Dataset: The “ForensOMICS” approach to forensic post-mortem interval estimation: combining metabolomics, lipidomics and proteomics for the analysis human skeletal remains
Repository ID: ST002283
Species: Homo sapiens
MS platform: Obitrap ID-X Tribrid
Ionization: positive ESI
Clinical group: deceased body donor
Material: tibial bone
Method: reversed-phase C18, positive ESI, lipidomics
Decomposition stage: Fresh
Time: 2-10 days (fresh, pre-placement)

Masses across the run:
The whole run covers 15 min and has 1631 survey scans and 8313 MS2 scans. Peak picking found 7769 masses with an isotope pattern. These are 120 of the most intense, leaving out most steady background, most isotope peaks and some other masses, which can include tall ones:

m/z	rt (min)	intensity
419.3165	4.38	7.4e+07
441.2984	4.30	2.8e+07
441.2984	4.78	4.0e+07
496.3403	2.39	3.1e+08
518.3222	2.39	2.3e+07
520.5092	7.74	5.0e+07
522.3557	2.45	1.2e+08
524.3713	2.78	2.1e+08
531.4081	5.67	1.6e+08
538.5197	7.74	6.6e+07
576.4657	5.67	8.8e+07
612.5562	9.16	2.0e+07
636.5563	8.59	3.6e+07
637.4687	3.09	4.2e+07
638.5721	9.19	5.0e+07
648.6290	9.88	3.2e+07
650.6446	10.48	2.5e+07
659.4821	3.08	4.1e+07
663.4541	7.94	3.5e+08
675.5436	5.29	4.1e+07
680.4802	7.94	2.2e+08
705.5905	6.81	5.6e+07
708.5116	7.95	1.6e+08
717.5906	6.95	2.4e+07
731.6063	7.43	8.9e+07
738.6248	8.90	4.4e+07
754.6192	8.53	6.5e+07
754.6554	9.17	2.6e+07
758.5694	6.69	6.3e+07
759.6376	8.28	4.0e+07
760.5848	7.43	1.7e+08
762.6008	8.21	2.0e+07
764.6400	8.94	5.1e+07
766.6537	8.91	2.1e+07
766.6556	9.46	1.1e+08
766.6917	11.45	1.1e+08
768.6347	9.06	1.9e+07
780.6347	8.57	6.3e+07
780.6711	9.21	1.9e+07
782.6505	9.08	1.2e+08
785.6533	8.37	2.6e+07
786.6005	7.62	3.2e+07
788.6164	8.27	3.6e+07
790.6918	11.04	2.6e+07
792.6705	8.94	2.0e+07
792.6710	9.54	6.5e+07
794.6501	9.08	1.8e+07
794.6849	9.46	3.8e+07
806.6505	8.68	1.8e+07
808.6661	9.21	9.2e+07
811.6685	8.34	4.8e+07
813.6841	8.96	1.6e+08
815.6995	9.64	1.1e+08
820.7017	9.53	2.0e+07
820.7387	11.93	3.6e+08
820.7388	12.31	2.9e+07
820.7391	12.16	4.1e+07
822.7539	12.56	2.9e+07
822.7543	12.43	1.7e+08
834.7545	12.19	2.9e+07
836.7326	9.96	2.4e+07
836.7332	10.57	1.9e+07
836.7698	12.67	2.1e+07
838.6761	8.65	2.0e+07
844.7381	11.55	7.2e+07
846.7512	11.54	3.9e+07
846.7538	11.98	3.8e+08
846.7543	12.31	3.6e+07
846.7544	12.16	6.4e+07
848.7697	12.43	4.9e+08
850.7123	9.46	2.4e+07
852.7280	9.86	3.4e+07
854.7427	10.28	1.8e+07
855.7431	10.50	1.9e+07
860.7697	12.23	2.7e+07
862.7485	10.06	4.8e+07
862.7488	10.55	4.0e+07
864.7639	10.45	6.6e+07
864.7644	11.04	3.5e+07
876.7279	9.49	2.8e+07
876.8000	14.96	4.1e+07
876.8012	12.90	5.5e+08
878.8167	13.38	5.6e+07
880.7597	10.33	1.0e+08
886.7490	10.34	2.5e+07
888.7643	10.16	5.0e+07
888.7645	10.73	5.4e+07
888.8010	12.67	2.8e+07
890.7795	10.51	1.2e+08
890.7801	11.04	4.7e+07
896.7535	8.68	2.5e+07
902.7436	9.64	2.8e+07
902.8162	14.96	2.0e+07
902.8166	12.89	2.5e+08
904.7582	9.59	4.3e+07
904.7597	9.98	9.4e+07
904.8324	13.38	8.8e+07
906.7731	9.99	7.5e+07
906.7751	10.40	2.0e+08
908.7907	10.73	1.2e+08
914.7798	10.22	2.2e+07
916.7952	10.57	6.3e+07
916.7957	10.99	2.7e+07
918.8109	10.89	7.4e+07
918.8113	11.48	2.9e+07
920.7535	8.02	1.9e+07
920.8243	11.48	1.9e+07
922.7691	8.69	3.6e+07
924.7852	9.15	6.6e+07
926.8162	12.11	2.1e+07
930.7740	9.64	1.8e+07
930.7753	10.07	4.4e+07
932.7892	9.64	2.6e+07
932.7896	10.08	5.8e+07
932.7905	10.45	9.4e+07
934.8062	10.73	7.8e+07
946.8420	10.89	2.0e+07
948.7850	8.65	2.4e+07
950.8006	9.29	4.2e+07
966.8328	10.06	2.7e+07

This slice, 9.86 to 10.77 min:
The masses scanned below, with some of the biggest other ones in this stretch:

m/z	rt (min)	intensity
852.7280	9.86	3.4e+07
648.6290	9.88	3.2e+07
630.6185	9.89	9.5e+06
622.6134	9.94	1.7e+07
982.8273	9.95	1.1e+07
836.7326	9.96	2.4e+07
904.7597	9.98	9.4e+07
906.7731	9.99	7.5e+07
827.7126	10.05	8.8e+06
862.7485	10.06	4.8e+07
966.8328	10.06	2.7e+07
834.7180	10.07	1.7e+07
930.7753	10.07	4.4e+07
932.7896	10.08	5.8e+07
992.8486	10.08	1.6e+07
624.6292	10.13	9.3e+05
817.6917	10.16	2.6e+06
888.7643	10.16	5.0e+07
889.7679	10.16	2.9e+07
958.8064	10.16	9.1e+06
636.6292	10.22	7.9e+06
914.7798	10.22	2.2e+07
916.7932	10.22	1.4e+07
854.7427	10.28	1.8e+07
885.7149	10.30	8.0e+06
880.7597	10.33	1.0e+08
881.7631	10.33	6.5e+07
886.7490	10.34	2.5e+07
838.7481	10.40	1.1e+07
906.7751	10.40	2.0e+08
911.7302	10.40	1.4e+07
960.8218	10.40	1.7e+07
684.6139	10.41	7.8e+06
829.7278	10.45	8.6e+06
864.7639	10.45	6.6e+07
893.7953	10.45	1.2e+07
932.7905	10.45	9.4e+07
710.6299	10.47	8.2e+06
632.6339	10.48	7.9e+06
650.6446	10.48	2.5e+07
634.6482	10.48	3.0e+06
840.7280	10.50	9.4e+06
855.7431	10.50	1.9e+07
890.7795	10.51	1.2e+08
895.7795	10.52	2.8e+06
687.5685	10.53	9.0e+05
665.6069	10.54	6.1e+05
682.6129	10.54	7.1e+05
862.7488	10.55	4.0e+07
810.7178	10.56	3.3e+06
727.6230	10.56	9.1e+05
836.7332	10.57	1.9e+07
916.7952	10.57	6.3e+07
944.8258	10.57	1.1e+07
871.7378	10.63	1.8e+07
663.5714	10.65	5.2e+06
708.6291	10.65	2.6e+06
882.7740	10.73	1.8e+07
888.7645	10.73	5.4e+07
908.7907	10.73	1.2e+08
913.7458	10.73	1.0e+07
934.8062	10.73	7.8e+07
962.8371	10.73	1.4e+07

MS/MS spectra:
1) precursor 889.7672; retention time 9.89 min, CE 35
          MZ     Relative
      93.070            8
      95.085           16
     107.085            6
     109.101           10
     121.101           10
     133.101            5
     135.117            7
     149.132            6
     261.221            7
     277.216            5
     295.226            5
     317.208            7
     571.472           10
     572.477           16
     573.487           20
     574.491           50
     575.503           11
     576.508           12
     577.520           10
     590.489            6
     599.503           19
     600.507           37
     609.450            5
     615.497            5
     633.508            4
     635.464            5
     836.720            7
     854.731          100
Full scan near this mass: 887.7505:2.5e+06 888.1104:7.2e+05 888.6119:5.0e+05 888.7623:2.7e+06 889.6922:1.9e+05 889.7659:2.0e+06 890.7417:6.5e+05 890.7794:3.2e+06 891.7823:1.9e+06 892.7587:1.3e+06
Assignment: Ion formula probably C55H102NO7+.

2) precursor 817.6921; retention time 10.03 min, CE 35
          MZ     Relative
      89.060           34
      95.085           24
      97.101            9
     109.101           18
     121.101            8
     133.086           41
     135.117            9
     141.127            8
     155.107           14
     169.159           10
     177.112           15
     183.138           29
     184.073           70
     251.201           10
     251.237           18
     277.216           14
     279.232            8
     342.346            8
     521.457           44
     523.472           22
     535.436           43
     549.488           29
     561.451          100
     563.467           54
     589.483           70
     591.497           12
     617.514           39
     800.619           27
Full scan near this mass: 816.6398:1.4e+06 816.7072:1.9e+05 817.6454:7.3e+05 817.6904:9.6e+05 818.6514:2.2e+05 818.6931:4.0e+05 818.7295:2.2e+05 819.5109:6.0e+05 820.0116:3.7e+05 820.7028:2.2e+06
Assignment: Fragments with one fitting formula: 169.159 C11H21O+, 155.107 C9H15O2+, 141.127 C9H17O+, 135.117 C10H15+, 121.101 C9H13+, 109.101 C8H13+, 97.101 C7H13+, 95.085 C7H11+, 89.060 C4H9O2+. Possible markers: 89.060 (polyethylene glycol unit).

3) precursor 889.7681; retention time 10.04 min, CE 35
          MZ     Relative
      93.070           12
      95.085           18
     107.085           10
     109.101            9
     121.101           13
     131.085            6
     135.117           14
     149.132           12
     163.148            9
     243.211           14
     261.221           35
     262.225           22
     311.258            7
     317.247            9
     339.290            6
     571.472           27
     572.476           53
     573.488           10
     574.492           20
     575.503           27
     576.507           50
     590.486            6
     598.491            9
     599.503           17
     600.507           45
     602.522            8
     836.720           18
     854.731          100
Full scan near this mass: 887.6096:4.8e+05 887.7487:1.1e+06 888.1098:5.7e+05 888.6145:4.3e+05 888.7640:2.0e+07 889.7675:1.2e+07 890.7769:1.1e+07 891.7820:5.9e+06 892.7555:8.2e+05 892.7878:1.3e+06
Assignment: Ion formula probably C55H102NO7+.

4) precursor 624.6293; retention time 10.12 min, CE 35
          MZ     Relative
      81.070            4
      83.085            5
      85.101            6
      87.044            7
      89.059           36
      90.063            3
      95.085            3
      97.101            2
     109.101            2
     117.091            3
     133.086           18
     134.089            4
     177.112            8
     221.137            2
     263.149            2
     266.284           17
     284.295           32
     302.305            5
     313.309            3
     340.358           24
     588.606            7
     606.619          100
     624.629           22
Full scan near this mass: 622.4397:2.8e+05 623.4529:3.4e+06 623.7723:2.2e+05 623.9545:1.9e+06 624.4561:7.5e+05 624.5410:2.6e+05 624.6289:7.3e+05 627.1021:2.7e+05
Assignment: C40H82NO3+; most likely C40H81NO3 as [M+H]+. No structure assigned. Estimated probability 0.99. Class: Sphingolipids.
Assigned peaks:
83.085: C6H11+
85.101: C6H13+
87.044: C4H7O2+
266.284: C18H36N+
284.295: C18H38NO+
302.305: C18H40NO2+
340.358: C22H46NO+
588.606: C40H78NO+ (2 H2O lost)
606.619: C40H80NO2+ (H2O lost)
624.629: C40H82NO3+ precursor

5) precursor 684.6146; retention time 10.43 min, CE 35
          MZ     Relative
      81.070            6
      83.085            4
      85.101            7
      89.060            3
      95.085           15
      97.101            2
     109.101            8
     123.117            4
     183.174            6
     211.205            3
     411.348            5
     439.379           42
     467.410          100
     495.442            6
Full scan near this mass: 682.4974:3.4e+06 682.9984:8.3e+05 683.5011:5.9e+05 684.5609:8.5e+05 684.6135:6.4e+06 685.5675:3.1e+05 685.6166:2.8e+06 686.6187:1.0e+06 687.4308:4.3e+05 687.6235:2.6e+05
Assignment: Lipid: TG 38:0 (C41H78O6, [M+NH4]+).
Assigned peaks:
81.070: C6H9+
85.101: C6H13+
95.085: C7H11+
109.101: C8H13+
183.174: C12H23O+
411.348: C25H47O4+
439.379: C27H51O4+
467.410: C29H55O4+
495.442: C31H59O4+

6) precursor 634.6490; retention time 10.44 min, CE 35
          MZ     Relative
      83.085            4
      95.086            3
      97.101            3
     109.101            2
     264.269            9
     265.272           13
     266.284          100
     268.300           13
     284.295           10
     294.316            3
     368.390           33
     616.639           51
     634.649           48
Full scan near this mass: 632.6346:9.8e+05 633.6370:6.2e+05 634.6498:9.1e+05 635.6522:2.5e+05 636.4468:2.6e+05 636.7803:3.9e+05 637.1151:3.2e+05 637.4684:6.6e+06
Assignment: Composition C42H84NO2+; not identified further. Estimated probability 1.00.
Assigned peaks:
264.269: C18H34N+
266.284: C18H36N+
268.300: C18H38N+
284.295: C18H38NO+
368.390: C24H50NO+
616.639: C42H82NO+ (H2O lost)
634.649: C42H84NO2+ precursor

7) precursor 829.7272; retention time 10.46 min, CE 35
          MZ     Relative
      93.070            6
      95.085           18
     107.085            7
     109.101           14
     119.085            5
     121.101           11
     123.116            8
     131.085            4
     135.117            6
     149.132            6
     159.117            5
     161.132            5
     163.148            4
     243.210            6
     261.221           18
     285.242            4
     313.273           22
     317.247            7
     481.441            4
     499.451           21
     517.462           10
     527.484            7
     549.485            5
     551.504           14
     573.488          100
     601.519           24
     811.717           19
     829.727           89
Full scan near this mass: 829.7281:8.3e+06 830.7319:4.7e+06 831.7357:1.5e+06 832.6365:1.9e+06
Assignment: C53H97O6+; most likely C53H96O6 as [M+H]+. No structure assigned. Estimated probability 0.98.
Assigned peaks:
93.070: C7H9+
95.085: C7H11+
107.085: C8H11+
109.101: C8H13+
119.085: C9H11+
121.101: C9H13+
123.116: C9H15+
131.085: C10H11+
135.117: C10H15+
149.132: C11H17+
159.117: C12H15+
161.132: C12H17+
163.148: C12H19+
243.210: C18H27+
261.221: C18H29O+
313.273: C19H37O3+
317.247: C21H33O2+
481.441: C34H57O+
499.451: C34H59O2+
517.462: C34H61O3+
527.484: C36H63O2+
549.485: C35H65O4+
551.504: C35H67O4+
573.488: C37H65O4+
601.519: C39H69O4+
811.717: C53H95O5+ (H2O lost)
829.727: C53H97O6+ precursor

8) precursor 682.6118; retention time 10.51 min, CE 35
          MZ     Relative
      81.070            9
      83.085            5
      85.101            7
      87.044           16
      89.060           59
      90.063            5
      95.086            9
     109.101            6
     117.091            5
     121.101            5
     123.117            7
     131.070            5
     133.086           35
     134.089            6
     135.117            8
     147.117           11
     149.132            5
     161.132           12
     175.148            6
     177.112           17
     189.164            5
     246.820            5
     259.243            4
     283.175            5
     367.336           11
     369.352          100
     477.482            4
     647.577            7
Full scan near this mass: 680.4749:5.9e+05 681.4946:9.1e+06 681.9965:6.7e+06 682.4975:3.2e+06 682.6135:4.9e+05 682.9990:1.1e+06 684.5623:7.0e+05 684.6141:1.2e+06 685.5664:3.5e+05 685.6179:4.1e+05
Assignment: Likely the lipid CE 18:2;O (C45H76O3, [M+NH4]+). Estimated probability 0.85. The spectrum may be mixed.
Assigned peaks:
81.070: C6H9+
83.085: C6H11+
85.101: C6H13+
87.044: C4H7O2+
95.086: C7H11+
109.101: C8H13+
117.091: C6H13O2+
121.101: C9H13+
123.117: C9H15+
131.070: C6H11O3+
135.117: C10H15+
147.117: C11H15+
149.132: C11H17+
161.132: C12H17+
175.148: C13H19+
189.164: C14H21+
259.243: C19H31+
367.336: C27H43+
369.352: C27H45+
647.577: C45H75O2+ (H2O + NH3 lost)

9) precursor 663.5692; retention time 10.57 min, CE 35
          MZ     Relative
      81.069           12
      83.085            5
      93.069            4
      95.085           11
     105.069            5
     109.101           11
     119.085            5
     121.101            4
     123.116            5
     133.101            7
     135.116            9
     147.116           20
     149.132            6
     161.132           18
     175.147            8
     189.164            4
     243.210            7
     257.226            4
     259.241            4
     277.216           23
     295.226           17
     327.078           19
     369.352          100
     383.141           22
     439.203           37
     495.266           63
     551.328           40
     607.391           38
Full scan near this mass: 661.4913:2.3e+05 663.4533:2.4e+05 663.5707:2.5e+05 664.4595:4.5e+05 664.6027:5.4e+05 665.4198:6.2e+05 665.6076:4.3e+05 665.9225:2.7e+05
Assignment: C45H75O3+; most likely C45H74O3 as [M+H]+. No structure assigned.

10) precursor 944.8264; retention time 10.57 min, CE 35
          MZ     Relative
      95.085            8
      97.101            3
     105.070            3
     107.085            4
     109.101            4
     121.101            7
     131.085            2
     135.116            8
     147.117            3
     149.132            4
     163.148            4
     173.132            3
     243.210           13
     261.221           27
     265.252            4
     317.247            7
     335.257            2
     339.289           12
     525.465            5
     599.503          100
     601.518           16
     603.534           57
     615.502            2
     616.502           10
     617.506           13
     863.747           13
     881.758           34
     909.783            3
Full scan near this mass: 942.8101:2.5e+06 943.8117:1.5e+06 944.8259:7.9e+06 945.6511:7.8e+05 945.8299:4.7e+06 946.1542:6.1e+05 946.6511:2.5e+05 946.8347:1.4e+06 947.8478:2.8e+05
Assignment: C59H110NO7+; most likely C59H106O7 as [M+NH4]+. No structure assigned. Estimated probability 0.92.
Assigned peaks:
95.085: C7H11+
107.085: C8H11+
121.101: C9H13+
135.116: C10H15+
149.132: C11H17+
163.148: C12H19+
243.210: C18H27+
261.221: C18H29O+
317.247: C21H33O2+
339.289: C21H39O3+
525.465: C36H61O2+
599.503: C39H67O4+
601.518: C39H69O4+
603.534: C39H71O4+
863.747: C57H99O5+
881.758: C57H101O6+

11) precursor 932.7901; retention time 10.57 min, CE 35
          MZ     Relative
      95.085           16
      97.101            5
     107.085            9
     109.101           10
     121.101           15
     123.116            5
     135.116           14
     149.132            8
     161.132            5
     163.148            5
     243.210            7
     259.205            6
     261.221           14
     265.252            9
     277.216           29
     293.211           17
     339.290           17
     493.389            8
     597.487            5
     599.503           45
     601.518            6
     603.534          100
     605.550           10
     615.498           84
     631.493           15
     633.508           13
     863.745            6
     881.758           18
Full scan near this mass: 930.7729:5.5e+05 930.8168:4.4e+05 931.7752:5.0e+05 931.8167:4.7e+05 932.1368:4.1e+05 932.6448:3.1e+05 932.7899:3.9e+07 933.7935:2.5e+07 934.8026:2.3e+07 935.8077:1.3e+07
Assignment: C57H106NO8+; most likely C57H102O8 as [M+NH4]+. No structure assigned. Estimated probability 0.95.
Assigned peaks:
95.085: C7H11+
97.101: C7H13+
107.085: C8H11+
109.101: C8H13+
121.101: C9H13+
123.116: C9H15+
135.116: C10H15+
149.132: C11H17+
161.132: C12H17+
163.148: C12H19+
243.210: C18H27+
259.205: C18H27O+
261.221: C18H29O+
265.252: C18H33O+
277.216: C18H29O2+
293.211: C18H29O3+
339.290: C21H39O3+
493.389: C30H53O5+
599.503: C39H67O4+
601.518: C39H69O4+
603.534: C39H71O4+
605.550: C39H73O4+
615.498: C39H67O5+
631.493: C39H67O6+
633.508: C39H69O6+

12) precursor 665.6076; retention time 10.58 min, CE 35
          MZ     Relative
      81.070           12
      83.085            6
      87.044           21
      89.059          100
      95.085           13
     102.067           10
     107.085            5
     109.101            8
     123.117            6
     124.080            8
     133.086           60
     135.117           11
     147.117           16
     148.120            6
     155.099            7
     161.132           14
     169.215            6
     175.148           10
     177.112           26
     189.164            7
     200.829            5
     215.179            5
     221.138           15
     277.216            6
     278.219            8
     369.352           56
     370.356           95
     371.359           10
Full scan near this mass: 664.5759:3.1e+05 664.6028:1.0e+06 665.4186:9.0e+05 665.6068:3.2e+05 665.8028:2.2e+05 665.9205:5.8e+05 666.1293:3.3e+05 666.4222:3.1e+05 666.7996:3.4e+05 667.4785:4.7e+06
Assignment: Likely the lipid CE 18:3 (C45H74O2, [M+NH4]+). The selected precursor is its M+1 isotope peak. Estimated probability 0.74. The spectrum may be mixed.

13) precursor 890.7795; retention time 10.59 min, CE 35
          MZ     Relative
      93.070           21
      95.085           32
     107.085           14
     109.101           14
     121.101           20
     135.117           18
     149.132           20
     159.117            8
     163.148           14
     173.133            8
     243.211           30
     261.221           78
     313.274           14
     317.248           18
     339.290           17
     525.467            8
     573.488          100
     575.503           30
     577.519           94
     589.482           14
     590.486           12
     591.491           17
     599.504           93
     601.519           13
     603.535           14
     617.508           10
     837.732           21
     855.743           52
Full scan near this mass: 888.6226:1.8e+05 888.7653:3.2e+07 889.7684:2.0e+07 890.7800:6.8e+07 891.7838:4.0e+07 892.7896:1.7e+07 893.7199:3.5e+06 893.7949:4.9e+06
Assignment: C55H104NO7+; most likely C55H100O7 as [M+NH4]+. No structure assigned. Estimated probability 0.96.
Assigned peaks:
93.070: C7H9+
95.085: C7H11+
107.085: C8H11+
109.101: C8H13+
121.101: C9H13+
135.117: C10H15+
149.132: C11H17+
159.117: C12H15+
163.148: C12H19+
173.133: C13H17+
243.211: C18H27+
261.221: C18H29O+
313.274: C19H37O3+
317.248: C21H33O2+
339.290: C21H39O3+
573.488: C37H65O4+
575.503: C37H67O4+
577.519: C37H69O4+
589.482: C37H65O5+
601.519: C39H69O4+
603.535: C39H71O4+
837.732: C55H97O5+ (2 H2O + NH3 lost)
855.743: C55H99O6+ (H2O + NH3 lost)

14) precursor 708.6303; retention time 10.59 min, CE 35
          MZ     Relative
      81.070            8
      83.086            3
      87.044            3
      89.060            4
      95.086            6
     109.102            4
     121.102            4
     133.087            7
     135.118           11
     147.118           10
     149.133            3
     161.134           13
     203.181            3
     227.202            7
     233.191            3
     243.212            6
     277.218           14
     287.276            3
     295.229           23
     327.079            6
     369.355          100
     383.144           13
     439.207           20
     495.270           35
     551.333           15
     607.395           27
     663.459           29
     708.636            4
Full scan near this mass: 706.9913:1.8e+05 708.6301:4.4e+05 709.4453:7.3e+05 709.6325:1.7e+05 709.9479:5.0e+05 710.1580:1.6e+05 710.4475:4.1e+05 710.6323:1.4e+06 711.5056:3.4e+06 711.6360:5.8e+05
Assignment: Ion formula probably C47H82NO3+.

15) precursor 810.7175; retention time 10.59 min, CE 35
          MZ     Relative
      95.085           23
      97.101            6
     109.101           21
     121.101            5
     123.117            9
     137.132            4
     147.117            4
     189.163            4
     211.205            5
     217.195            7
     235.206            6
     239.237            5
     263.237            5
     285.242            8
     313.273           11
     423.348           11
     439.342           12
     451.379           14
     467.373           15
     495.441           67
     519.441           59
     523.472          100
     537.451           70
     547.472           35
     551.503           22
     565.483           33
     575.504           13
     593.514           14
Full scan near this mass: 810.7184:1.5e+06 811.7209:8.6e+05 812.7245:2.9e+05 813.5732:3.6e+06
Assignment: Ion formula probably C49H96NO7+.
Assigned peaks:
95.085: C7H11+
97.101: C7H13+
109.101: C8H13+
121.101: C9H13+
123.117: C9H15+
211.205: C14H27O+
217.195: C16H25+
235.206: C16H27O+
239.237: C16H31O+
263.237: C18H31O+
285.242: C17H33O3+
313.273: C19H37O3+
423.348: C26H47O4+
439.342: C26H47O5+
451.379: C28H51O4+
467.373: C28H51O5+
495.441: C31H59O4+
523.472: C33H63O4+
537.451: C33H61O5+
551.503: C35H67O4+
565.483: C35H65O5+
593.514: C37H69O5+

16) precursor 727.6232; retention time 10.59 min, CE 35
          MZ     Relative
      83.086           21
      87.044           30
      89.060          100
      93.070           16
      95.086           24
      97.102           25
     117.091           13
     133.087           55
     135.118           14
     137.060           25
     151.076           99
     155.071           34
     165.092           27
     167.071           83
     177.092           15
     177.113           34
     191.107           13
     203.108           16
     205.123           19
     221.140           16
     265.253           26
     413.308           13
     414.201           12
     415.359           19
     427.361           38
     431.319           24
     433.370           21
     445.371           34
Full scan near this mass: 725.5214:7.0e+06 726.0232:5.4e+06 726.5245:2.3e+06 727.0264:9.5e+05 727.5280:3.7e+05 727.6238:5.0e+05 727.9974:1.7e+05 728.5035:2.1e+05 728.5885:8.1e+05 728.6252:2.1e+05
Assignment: Fragments with one fitting formula: 137.060 C8H9O2+, 117.091 C6H13O2+, 97.102 C7H13+, 95.086 C7H11+, 93.070 C7H9+, 89.060 C4H9O2+, 87.044 C4H7O2+, 83.086 C6H11+. Possible markers: 89.060 (polyethylene glycol unit). The spectrum may be mixed.

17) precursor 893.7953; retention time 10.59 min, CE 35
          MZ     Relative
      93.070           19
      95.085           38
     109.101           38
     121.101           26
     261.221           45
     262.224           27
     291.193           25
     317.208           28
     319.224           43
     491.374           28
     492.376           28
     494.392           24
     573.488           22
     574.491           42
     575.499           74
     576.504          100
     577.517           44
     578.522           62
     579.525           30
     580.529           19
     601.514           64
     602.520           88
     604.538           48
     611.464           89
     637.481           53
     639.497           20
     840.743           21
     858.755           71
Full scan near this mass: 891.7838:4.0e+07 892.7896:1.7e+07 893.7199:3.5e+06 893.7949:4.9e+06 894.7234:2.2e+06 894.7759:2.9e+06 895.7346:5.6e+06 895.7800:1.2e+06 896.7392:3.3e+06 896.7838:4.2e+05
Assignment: Ion formula probably C55H106NO7+. The selected precursor is its M+1 isotope peak.

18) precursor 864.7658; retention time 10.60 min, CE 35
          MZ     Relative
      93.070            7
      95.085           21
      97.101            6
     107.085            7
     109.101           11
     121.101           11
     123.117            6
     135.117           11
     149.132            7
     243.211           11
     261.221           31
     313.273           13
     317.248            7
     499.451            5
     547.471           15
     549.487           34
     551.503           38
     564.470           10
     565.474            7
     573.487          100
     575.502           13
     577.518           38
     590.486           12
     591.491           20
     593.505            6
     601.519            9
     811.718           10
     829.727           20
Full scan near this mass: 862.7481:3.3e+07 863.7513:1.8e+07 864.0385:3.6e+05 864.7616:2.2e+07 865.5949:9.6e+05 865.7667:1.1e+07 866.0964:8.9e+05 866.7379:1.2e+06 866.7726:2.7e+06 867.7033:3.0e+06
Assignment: Composition C53H102NO7+; not identified further. Estimated probability 0.96.
Assigned peaks:
93.070: C7H9+
95.085: C7H11+
97.101: C7H13+
107.085: C8H11+
109.101: C8H13+
121.101: C9H13+
123.117: C9H15+
135.117: C10H15+
149.132: C11H17+
243.211: C18H27+
261.221: C18H29O+
313.273: C19H37O3+
317.248: C21H33O2+
547.471: C35H63O4+
549.487: C35H65O4+
551.503: C35H67O4+
575.502: C37H67O4+
577.518: C37H69O4+
811.718: C53H95O5+ (2 H2O + NH3 lost)
829.727: C53H97O6+ (H2O + NH3 lost)

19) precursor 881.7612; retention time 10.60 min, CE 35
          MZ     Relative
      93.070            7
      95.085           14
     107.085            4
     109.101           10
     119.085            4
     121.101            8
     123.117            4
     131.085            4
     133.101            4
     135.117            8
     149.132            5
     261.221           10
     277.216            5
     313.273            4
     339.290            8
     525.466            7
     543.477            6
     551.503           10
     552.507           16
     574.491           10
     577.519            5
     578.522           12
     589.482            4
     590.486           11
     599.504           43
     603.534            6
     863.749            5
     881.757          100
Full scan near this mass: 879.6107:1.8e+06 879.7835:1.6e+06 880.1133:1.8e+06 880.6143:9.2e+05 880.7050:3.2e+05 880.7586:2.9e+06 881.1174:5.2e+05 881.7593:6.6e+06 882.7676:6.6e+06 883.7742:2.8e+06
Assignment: Ion formula probably C57H101O6+. Estimated probability 0.57.
Assigned peaks:
93.070: C7H9+
95.085: C7H11+
107.085: C8H11+
109.101: C8H13+
119.085: C9H11+
121.101: C9H13+
123.117: C9H15+
131.085: C10H11+
135.117: C10H15+
149.132: C11H17+
261.221: C18H29O+
277.216: C18H29O2+
313.273: C19H37O3+
339.290: C21H39O3+
525.466: C36H61O2+
543.477: C36H63O3+
551.503: C35H67O4+
577.519: C37H69O4+
589.482: C37H65O5+
599.504: C39H67O4+
603.534: C39H71O4+
863.749: C57H99O5+ (H2O lost)
881.757: C57H101O6+ precursor

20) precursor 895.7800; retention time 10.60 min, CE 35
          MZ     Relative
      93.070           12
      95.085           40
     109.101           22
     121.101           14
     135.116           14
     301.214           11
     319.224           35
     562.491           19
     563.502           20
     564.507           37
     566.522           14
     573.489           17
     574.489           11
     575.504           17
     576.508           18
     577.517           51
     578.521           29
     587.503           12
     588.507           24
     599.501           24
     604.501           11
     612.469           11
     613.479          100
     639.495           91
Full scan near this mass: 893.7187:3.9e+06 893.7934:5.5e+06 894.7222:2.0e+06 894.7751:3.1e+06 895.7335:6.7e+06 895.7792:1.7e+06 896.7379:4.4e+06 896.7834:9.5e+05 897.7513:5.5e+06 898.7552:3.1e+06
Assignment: Fragments with one fitting formula: 135.116 C10H15+, 121.101 C9H13+, 109.101 C8H13+, 95.085 C7H11+, 93.070 C7H9+. The spectrum may be mixed.

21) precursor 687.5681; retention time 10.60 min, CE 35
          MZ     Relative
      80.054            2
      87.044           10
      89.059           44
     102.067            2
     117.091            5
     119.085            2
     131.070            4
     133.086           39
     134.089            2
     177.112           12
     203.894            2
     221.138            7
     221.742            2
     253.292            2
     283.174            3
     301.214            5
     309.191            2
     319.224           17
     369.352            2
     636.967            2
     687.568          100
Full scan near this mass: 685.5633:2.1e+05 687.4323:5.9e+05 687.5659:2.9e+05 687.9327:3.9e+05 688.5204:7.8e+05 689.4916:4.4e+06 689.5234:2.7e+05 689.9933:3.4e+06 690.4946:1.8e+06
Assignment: Comes out with scan 8, and the two masses fit one molecule, C45H76O3, as [M+NH4]+ there and [M+Na]+ here. The ion is then C45H76NaO3+.
Assigned peaks:
87.044: C4H7O2+
117.091: C6H13O2+
119.085: C9H11+
131.070: C6H11O3+
301.214: C18H30NaO2+
319.224: C18H32NaO3+
369.352: C27H45+
687.568: C45H76NaO3+ precursor

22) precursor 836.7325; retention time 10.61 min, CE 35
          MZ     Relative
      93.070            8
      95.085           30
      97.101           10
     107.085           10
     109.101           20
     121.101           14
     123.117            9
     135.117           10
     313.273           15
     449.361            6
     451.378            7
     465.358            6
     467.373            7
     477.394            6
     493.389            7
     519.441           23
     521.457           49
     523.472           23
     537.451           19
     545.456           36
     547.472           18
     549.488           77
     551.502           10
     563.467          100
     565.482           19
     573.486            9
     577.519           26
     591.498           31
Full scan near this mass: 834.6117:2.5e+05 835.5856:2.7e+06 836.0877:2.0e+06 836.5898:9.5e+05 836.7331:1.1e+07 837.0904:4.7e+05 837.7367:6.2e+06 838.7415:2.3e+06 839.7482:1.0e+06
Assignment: Ion formula probably C51H98NO7+.
Assigned peaks:
93.070: C7H9+
95.085: C7H11+
97.101: C7H13+
107.085: C8H11+
109.101: C8H13+
121.101: C9H13+
123.117: C9H15+
135.117: C10H15+
313.273: C19H37O3+
449.361: C28H49O4+
451.378: C28H51O4+
465.358: C28H49O5+
467.373: C28H51O5+
477.394: C30H53O4+
493.389: C30H53O5+
519.441: C33H59O4+
521.457: C33H61O4+
523.472: C33H63O4+
537.451: C33H61O5+
547.472: C35H63O4+
549.488: C35H65O4+
551.502: C35H67O4+
563.467: C35H63O5+
565.482: C35H65O5+
577.519: C37H69O4+
591.498: C37H67O5+

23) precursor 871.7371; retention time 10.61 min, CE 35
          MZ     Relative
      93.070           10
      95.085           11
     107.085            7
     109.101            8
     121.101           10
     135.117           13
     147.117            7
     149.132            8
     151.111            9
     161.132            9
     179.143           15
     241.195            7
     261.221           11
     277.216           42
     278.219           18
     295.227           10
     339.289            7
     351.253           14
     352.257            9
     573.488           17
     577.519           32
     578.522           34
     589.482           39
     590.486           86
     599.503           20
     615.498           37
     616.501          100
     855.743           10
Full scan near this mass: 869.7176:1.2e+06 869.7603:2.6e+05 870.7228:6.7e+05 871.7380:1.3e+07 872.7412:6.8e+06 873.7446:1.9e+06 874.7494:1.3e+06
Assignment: Ion formula probably C55H99O7+. Estimated probability 0.89.
Assigned peaks:
93.070: C7H9+
95.085: C7H11+
107.085: C8H11+
109.101: C8H13+
121.101: C9H13+
135.117: C10H15+
147.117: C11H15+
149.132: C11H17+
151.111: C10H15O+
161.132: C12H17+
179.143: C12H19O+
241.195: C18H25+
261.221: C18H29O+
277.216: C18H29O2+
295.227: C18H31O3+
339.289: C21H39O3+
351.253: C21H35O4+
573.488: C37H65O4+
577.519: C37H69O4+
589.482: C37H65O5+
599.503: C39H67O4+
615.498: C39H67O5+

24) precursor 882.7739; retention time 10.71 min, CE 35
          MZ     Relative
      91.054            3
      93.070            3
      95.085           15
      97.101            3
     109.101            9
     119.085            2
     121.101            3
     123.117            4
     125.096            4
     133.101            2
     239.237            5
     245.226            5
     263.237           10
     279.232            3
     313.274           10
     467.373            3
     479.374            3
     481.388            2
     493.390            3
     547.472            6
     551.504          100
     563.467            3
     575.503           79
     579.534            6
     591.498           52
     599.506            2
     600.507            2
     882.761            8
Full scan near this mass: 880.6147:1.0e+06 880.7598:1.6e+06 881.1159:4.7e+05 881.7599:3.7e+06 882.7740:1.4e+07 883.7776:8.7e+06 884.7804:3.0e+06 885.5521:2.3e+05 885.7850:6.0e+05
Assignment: Tentative: TG 50:1;O2 (C53H100O8, [M+NH4]+).
Assigned peaks:
109.101: C8H13+
119.085: C9H11+
123.117: C9H15+
125.096: C8H13O+
245.226: C18H29+
263.237: C18H31O+
313.274: C19H37O3+
551.504: C35H67O4+

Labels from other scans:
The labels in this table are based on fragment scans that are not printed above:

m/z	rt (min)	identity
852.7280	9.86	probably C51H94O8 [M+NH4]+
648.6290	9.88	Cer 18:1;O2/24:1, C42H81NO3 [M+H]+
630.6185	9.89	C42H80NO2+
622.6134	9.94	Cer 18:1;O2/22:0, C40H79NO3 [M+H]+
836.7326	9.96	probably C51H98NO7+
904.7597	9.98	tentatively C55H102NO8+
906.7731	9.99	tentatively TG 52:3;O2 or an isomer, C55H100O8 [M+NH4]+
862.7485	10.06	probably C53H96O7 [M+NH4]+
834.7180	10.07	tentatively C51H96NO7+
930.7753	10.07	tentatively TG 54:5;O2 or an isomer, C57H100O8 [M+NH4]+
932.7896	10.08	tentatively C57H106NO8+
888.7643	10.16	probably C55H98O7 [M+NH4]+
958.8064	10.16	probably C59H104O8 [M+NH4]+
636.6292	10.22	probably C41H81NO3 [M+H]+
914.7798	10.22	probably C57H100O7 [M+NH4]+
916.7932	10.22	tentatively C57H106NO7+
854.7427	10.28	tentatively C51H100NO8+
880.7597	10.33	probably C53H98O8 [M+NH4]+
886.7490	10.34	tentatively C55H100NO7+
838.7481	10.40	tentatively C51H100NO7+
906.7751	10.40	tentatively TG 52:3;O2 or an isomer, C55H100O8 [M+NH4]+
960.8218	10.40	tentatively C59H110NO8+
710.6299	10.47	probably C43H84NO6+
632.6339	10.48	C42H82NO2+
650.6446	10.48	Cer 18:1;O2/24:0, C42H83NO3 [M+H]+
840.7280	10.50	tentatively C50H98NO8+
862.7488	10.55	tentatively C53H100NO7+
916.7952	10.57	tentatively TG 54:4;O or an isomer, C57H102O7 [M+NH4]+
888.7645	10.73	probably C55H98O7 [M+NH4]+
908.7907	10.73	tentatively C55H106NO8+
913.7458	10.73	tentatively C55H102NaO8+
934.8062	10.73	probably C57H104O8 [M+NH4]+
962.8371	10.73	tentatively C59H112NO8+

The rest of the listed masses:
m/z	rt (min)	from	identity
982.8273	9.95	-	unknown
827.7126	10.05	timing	probably [M+H-H2O]+ of the molecule that gives 862.7485 (C53H96O7)
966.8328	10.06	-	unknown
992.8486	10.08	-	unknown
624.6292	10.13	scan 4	probably C40H81NO3 [M+H]+
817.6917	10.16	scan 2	unknown
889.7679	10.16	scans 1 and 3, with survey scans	probably an isotope peak of 888.7643
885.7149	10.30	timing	probably [M+Na]+ of the molecule that gives 880.7597 (C53H98O8)
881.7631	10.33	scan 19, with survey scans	probably an isotope peak of 880.7597, and not the ion that its scan alone suggests
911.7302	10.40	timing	probably [M+Na]+ of the molecule that gives 906.7751 (tentatively TG 52:3;O2 or an isomer)
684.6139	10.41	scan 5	TG 38:0, C41H78O6 [M+NH4]+
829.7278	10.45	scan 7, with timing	C53H97O6+, probably an in-source fragment of the molecule that gives 864.7639 (C53H102NO7+)
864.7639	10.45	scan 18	C53H102NO7+
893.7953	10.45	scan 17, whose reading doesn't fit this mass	unknown
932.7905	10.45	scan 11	probably C57H102O8 [M+NH4]+
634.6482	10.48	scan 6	C42H84NO2+
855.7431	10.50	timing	probably [M+H-H2O]+ of the molecule that gives 890.7795 (C55H100O7)
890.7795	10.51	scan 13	probably C55H100O7 [M+NH4]+
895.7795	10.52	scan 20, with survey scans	probably an isotope peak of 894.7760
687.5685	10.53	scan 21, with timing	probably [M+Na]+ of the molecule that gives 682.6129 (likely CE 18:2;O)
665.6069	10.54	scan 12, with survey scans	probably an isotope peak of 664.6030
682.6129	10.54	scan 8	likely CE 18:2;O, C45H76O3 [M+NH4]+ (the spectrum may be mixed)
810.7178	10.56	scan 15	tentatively C49H96NO7+
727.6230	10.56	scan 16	unknown
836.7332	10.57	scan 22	tentatively C51H98NO7+
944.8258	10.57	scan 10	probably C59H106O7 [M+NH4]+
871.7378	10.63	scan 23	tentatively C55H99O7+
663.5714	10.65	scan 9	probably C45H74O3 [M+H]+
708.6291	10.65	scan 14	tentatively C47H82NO3+
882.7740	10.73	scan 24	tentatively TG 50:1;O2 or an isomer, C53H100O8 [M+NH4]+

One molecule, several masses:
- At 10.06 min, 2 masses probably come from one molecule, C53H96O7: 862.7485 [M+NH4]+ and 827.7126 [M+H-H2O]+.
- At 10.33 min, 2 masses probably come from one molecule, C53H98O8: 880.7597 [M+NH4]+ and 885.7149 [M+Na]+.
- At 10.40 min, 2 masses probably come from one molecule, tentatively TG 52:3;O2 or an isomer (C55H100O8): 906.7751 [M+NH4]+ and 911.7302 [M+Na]+.
- At 10.51 min, 2 masses probably come from one molecule, C55H100O7: 890.7795 [M+NH4]+ and 855.7431 [M+H-H2O]+.
- At 10.54 min, 2 masses probably come from one molecule, likely CE 18:2;O (C45H76O3): 682.6129 [M+NH4]+ and 687.5685 [M+Na]+.